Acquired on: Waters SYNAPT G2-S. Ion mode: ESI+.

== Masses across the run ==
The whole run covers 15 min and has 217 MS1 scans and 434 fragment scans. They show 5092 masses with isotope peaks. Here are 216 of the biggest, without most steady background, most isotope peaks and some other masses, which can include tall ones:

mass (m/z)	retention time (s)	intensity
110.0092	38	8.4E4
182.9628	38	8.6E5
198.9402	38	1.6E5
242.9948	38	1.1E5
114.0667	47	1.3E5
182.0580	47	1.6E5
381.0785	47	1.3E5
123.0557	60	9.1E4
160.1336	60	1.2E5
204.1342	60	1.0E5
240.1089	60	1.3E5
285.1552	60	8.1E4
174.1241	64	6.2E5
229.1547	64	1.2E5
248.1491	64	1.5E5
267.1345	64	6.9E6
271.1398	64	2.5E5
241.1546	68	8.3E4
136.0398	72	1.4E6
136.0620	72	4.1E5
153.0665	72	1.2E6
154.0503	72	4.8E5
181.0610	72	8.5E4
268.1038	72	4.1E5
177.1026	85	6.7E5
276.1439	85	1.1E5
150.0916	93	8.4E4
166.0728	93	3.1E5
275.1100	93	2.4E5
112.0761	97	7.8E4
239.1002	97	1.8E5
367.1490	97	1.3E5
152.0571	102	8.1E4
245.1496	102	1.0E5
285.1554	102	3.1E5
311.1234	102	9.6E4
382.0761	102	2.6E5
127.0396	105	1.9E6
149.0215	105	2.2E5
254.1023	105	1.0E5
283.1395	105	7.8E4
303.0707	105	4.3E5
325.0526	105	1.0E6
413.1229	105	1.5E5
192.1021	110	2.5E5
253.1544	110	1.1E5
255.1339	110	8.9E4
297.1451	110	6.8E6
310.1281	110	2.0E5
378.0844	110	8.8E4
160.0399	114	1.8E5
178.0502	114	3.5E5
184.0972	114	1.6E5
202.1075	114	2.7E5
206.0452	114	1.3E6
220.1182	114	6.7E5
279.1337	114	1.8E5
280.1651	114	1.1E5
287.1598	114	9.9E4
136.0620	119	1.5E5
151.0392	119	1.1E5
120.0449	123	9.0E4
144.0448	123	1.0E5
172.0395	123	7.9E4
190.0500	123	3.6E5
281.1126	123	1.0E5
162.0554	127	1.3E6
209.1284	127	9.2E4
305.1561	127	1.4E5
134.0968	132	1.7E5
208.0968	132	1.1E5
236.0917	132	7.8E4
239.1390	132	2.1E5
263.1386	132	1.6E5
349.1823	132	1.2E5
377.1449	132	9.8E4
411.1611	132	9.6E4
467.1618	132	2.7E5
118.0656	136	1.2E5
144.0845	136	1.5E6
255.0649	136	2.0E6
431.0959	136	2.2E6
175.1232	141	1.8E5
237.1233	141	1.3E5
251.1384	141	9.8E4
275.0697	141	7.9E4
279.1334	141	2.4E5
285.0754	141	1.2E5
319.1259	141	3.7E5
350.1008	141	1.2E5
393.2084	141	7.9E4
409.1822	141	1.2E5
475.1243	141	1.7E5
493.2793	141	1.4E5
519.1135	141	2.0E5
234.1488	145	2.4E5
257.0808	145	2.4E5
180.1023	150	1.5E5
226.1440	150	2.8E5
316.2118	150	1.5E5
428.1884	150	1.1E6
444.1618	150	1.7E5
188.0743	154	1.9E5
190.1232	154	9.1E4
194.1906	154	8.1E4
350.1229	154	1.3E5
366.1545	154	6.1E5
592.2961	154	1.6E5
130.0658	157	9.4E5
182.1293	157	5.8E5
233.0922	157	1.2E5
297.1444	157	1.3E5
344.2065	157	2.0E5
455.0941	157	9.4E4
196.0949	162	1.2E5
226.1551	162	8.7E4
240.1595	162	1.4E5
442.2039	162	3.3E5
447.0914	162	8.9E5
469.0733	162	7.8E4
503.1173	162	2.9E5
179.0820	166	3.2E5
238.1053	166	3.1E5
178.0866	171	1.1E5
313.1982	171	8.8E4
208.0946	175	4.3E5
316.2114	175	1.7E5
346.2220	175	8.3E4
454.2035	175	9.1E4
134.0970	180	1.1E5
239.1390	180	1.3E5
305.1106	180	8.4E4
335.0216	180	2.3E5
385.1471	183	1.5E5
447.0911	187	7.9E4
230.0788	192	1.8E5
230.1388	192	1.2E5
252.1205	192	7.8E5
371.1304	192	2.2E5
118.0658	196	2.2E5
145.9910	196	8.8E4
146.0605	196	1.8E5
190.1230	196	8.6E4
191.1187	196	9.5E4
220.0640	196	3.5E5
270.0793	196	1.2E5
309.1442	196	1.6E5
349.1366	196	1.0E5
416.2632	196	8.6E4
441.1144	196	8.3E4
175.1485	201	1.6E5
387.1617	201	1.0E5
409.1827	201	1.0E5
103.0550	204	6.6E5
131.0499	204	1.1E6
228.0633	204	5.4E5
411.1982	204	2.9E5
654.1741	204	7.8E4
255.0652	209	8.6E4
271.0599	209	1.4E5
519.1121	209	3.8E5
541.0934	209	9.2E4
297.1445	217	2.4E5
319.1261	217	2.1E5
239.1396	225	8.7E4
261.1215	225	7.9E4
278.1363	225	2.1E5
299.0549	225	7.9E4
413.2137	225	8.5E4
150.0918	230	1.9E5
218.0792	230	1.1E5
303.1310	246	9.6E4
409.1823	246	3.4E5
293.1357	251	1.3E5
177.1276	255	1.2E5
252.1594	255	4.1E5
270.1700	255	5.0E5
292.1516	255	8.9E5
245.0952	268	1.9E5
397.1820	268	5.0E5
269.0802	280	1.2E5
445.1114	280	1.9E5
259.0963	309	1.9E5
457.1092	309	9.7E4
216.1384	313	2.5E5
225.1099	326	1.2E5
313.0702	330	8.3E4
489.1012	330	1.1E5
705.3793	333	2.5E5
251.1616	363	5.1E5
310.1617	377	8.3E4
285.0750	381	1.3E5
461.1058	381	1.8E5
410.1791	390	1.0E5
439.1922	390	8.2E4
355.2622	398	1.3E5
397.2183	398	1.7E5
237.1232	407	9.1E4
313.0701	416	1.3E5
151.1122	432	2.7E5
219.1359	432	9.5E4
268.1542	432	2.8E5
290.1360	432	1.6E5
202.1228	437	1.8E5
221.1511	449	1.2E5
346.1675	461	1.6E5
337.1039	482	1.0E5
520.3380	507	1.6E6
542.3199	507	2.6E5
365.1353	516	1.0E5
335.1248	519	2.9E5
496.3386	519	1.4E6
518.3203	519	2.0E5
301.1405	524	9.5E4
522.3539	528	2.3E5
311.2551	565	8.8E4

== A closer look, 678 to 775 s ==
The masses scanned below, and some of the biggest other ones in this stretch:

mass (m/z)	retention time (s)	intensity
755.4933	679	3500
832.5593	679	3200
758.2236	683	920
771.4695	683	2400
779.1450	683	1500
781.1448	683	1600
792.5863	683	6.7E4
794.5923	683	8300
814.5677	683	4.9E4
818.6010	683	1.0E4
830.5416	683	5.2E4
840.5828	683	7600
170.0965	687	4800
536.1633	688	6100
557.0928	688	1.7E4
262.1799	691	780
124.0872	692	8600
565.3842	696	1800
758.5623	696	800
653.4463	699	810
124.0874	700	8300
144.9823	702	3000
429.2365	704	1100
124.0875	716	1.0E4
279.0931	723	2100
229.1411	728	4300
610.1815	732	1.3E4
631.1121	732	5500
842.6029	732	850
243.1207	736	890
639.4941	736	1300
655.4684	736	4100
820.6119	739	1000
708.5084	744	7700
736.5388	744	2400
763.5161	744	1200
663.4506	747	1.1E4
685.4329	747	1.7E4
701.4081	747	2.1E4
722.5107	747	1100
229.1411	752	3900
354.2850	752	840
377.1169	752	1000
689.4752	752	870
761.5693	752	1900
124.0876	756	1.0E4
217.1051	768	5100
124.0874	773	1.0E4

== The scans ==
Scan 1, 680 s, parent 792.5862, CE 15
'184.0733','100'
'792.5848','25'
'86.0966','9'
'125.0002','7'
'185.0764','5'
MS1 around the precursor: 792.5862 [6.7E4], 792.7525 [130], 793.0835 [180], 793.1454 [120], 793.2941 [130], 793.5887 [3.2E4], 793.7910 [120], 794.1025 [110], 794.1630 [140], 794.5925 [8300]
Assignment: Probably PC O-38:6, C46H82NO7P, as [M+H]+.
Fragment ions:
86.0966 = C5H12N+
125.0002 = C2H6O4P+
184.0733 = C5H15NO4P+
792.5848 = precursor

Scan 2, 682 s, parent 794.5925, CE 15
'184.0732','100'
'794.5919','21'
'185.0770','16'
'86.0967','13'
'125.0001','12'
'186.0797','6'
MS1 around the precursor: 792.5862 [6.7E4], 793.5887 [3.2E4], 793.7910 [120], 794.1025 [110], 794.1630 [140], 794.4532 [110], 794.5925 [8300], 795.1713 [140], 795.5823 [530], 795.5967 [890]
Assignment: A weak lead: PC 34:0;O2, C42H84NO10P, [M+H]+. A better scan would help confirm this.
Fragment ions:
86.0967 = C5H12N+
125.0001 = C2H6O4P+
184.0732 = C5H15NO4P+
794.5919 = precursor

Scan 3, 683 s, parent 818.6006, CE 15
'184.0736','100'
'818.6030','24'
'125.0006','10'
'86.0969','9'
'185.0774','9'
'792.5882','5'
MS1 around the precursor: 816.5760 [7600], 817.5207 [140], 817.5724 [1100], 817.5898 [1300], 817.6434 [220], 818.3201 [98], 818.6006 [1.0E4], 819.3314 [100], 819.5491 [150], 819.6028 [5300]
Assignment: Level 3: PC O-40:7 | C48H84NO7P | [M+H]+.
Fragment ions:
86.0969 = C5H12N+
125.0006 = C2H6O4P+
184.0736 = C5H15NO4P+
792.5882 = C46H83NO7P+ (loss of C2H2)
818.6030 = precursor

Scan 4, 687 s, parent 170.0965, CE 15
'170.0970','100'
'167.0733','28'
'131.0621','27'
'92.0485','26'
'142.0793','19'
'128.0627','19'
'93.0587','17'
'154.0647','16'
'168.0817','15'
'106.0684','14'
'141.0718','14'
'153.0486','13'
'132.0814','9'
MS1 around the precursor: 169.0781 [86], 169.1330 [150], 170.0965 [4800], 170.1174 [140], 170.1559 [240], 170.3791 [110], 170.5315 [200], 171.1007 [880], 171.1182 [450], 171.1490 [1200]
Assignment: The ion is C12H12N+. A better scan would help confirm this.

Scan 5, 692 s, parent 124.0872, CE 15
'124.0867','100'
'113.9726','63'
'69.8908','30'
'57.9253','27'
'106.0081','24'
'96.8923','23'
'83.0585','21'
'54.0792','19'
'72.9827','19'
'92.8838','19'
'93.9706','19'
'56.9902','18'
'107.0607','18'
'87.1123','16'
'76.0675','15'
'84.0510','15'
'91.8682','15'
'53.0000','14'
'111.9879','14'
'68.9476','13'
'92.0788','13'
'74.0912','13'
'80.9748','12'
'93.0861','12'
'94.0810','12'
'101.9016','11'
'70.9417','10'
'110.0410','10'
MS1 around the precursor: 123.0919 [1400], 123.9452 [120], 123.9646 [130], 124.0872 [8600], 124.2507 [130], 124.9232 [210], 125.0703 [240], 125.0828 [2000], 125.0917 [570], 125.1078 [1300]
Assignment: The ion is C6H10N3+. A better scan would help confirm this. Much of the strong signal is not assigned to this ion.

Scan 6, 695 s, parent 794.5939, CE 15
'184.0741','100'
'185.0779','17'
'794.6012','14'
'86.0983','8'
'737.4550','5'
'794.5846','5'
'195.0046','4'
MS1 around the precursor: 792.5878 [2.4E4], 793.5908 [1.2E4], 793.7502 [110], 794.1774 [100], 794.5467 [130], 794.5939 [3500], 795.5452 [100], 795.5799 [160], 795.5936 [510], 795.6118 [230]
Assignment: A weak lead: PC 34:0;O2, C42H84NO10P, [M+H]+. A better scan would help confirm this.
Fragment ions:
184.0741 = C5H15NO4P+
794.5846 = precursor
794.6012 = precursor

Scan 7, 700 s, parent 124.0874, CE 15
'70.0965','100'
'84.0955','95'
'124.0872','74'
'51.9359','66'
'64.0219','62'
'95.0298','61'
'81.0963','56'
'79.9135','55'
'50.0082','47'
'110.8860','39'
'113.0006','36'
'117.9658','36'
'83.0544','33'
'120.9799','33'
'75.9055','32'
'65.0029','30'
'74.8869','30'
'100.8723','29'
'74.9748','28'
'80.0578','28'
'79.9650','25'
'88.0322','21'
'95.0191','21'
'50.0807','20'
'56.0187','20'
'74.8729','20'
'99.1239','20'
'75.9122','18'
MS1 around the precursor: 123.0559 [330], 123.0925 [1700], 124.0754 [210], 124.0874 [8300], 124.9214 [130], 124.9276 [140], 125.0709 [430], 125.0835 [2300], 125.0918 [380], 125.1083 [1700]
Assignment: Best ion formula, uncertain: C6H10N3+. A better scan would help confirm this. Much of the strong signal is not assigned to this ion.

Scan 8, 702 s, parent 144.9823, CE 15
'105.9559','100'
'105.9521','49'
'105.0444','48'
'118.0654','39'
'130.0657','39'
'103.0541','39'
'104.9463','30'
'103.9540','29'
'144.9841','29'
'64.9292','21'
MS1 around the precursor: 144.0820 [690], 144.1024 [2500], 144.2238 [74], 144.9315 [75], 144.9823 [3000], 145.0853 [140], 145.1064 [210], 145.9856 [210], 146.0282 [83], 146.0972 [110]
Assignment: No confident formula. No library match.

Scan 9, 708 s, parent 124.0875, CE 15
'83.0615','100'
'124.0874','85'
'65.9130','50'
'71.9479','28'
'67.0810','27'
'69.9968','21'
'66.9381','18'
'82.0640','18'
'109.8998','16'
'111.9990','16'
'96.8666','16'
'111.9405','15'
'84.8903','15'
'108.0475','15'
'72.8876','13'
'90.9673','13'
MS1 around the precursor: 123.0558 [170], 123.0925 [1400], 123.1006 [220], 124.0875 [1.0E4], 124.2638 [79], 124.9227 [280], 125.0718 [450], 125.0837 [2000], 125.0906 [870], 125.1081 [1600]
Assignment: Best ion formula, uncertain: C6H10N3+. A better scan would help confirm this. Much of the strong signal is not assigned to this ion.

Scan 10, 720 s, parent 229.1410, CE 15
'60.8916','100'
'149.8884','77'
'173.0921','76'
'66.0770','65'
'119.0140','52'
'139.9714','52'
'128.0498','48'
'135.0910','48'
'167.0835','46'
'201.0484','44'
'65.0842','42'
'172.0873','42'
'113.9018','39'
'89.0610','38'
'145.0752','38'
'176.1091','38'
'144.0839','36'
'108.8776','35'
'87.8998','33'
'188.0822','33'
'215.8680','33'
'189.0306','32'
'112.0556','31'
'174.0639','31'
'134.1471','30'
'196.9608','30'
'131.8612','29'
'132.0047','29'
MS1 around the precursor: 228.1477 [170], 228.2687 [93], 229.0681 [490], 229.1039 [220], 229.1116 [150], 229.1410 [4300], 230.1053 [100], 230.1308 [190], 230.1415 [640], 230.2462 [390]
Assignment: No confident formula. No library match.

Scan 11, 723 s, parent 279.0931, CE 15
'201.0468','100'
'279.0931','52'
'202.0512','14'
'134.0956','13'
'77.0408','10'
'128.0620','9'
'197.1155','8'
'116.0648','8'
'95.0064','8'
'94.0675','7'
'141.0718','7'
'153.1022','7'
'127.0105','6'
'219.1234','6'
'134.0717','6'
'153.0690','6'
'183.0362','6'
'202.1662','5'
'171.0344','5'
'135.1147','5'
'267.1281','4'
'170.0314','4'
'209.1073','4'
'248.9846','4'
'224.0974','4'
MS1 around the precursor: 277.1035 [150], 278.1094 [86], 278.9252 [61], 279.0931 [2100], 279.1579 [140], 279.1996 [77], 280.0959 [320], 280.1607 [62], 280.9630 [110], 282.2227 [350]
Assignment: [M+H]+ of C18H15OP, probably Triphenylphosphine oxide, O=P(c1ccccc1)(c1ccccc1)c1ccccc1.
Ranked candidates for C18H15OP [M+H]+:
Triphenylphosphine oxide, O=P(c1ccccc1)(c1ccccc1)c1ccccc1: 0.80
something else: 0.20
Fragment ions:
201.0468 = C12H10OP+ (piece *P(=O)(c1ccccc1)c1ccccc1)
279.0931 = precursor

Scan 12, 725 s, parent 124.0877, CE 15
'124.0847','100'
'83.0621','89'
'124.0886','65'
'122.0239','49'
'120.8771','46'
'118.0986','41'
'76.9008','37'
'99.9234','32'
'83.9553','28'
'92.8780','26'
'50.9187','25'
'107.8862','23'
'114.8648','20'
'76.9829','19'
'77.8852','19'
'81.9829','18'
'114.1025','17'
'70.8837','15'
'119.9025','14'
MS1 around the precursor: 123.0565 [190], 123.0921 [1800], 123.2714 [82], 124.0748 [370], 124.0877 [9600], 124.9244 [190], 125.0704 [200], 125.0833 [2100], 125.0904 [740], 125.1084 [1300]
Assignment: No confident formula. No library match.

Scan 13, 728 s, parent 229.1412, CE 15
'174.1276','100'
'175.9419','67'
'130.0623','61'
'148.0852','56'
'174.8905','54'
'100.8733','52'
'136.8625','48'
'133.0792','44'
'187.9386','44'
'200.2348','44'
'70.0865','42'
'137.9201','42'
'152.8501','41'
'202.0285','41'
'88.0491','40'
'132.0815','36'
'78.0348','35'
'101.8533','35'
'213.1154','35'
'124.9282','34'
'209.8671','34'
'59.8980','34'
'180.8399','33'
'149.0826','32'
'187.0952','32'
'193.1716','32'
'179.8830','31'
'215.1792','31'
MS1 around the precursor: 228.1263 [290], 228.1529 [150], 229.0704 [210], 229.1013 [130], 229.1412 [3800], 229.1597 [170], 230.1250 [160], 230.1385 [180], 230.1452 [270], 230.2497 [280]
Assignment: Precursor loses C3H6 to 187.0952. No confident formula. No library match.

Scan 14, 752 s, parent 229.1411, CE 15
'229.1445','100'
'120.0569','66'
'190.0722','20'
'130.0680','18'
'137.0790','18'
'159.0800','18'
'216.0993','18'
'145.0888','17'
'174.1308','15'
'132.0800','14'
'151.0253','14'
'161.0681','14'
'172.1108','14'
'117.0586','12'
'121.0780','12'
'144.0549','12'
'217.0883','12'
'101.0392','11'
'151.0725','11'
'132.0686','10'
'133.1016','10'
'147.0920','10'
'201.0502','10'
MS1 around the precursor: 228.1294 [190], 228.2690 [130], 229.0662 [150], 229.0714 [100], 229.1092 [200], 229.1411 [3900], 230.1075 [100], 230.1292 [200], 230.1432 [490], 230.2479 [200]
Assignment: No confident formula. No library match.

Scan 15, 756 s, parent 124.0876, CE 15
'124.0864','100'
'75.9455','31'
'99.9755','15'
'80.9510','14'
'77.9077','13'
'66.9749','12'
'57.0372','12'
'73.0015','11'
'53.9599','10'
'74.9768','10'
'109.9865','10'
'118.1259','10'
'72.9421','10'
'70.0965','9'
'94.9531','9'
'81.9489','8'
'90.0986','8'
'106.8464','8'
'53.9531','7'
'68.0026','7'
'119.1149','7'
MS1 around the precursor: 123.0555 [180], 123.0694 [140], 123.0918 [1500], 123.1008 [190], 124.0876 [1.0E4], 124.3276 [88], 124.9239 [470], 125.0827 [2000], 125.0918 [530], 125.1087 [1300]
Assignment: Best ion formula, uncertain: C6H10N3+. A better scan would help confirm this. Much of the strong signal is not assigned to this ion.

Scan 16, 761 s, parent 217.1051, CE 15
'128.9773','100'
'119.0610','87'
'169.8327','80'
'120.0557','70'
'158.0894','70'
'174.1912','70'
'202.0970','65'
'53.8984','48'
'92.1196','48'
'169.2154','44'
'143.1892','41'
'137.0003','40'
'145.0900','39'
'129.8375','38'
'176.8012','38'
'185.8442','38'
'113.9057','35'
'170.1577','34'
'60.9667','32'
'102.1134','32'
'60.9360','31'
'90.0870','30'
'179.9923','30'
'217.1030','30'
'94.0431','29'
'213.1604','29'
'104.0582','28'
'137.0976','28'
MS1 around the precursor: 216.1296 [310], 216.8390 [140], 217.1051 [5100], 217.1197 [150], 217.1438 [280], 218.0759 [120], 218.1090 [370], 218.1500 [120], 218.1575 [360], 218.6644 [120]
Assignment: No confident formula. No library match.

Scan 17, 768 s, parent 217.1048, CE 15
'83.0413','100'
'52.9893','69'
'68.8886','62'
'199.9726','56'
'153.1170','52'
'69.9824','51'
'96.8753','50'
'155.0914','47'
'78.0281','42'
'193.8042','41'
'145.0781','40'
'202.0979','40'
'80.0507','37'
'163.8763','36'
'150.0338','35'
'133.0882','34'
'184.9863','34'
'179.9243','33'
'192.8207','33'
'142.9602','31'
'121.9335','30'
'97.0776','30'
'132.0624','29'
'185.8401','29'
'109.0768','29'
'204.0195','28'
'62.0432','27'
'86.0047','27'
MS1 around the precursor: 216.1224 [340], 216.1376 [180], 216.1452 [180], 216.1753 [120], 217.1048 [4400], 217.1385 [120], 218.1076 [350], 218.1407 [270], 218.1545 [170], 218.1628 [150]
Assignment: No confident formula. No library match.

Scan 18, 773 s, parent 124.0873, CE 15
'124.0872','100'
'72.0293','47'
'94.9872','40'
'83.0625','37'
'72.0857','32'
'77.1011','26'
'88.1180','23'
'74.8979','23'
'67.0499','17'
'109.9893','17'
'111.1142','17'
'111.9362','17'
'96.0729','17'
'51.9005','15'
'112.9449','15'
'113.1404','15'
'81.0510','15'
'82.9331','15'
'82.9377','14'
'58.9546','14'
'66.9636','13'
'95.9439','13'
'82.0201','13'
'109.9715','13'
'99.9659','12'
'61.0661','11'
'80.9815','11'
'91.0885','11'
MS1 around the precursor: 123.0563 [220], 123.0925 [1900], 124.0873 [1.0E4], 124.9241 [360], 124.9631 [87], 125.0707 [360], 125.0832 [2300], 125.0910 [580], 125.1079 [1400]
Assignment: Best ion formula, uncertain: C6H10N3+. A better scan would help confirm this. Much of the strong signal is not assigned to this ion.

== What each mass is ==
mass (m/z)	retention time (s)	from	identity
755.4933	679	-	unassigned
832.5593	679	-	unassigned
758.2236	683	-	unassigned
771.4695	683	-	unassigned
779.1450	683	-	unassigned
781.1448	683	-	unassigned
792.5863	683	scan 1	likely PC O-38:6, C46H82NO7P [M+H]+
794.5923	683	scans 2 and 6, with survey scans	probably an isotope peak of 792.5863, and not the ion that its scan alone suggests
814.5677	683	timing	probably [M+Na]+ of the molecule that gives 792.5863 (likely PC O-38:6)
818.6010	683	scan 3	PC O-40:7, C48H84NO7P [M+H]+
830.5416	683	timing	probably [M+K]+ of the molecule that gives 792.5863 (likely PC O-38:6)
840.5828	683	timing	probably [M+Na]+ of the molecule that gives 818.6010 (PC O-40:7)
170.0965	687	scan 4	probably C12H12N+
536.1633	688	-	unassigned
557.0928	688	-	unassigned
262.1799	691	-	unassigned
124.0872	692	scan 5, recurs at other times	probably C6H10N3+ (the spectrum may be mixed) (perhaps background, or a peak's tail)
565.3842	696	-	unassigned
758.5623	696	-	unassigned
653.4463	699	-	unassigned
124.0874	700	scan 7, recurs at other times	tentatively C6H10N3+ (the spectrum may be mixed) (perhaps background, or a peak's tail)
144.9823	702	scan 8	unassigned
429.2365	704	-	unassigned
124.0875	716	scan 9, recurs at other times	tentatively C6H10N3+ (the spectrum may be mixed) (perhaps background, or a peak's tail)
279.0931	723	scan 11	likely Triphenylphosphine oxide, C18H15OP [M+H]+, usually a lab contaminant
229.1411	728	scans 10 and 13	unassigned
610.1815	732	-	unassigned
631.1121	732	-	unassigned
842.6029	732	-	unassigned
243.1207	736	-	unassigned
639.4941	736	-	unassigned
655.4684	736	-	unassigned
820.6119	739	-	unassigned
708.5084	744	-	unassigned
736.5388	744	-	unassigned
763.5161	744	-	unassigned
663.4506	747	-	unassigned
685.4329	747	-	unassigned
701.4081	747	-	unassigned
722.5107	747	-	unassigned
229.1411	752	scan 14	unassigned
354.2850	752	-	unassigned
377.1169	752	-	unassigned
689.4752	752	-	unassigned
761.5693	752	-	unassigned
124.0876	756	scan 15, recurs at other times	tentatively C6H10N3+ (the spectrum may be mixed) (perhaps background, or a peak's tail)
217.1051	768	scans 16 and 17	unassigned
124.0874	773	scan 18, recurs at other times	tentatively C6H10N3+ (the spectrum may be mixed) (perhaps background, or a peak's tail)

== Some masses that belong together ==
- At 683 s, 3 masses probably come from one molecule, likely PC O-38:6 (C46H82NO7P): 792.5863 [M+H]+, 814.5677 [M+Na]+ and 830.5416 [M+K]+.
- At 683 s, 2 masses probably come from one molecule, PC O-40:7 (C48H84NO7P): 818.6010 [M+H]+ and 840.5828 [M+Na]+.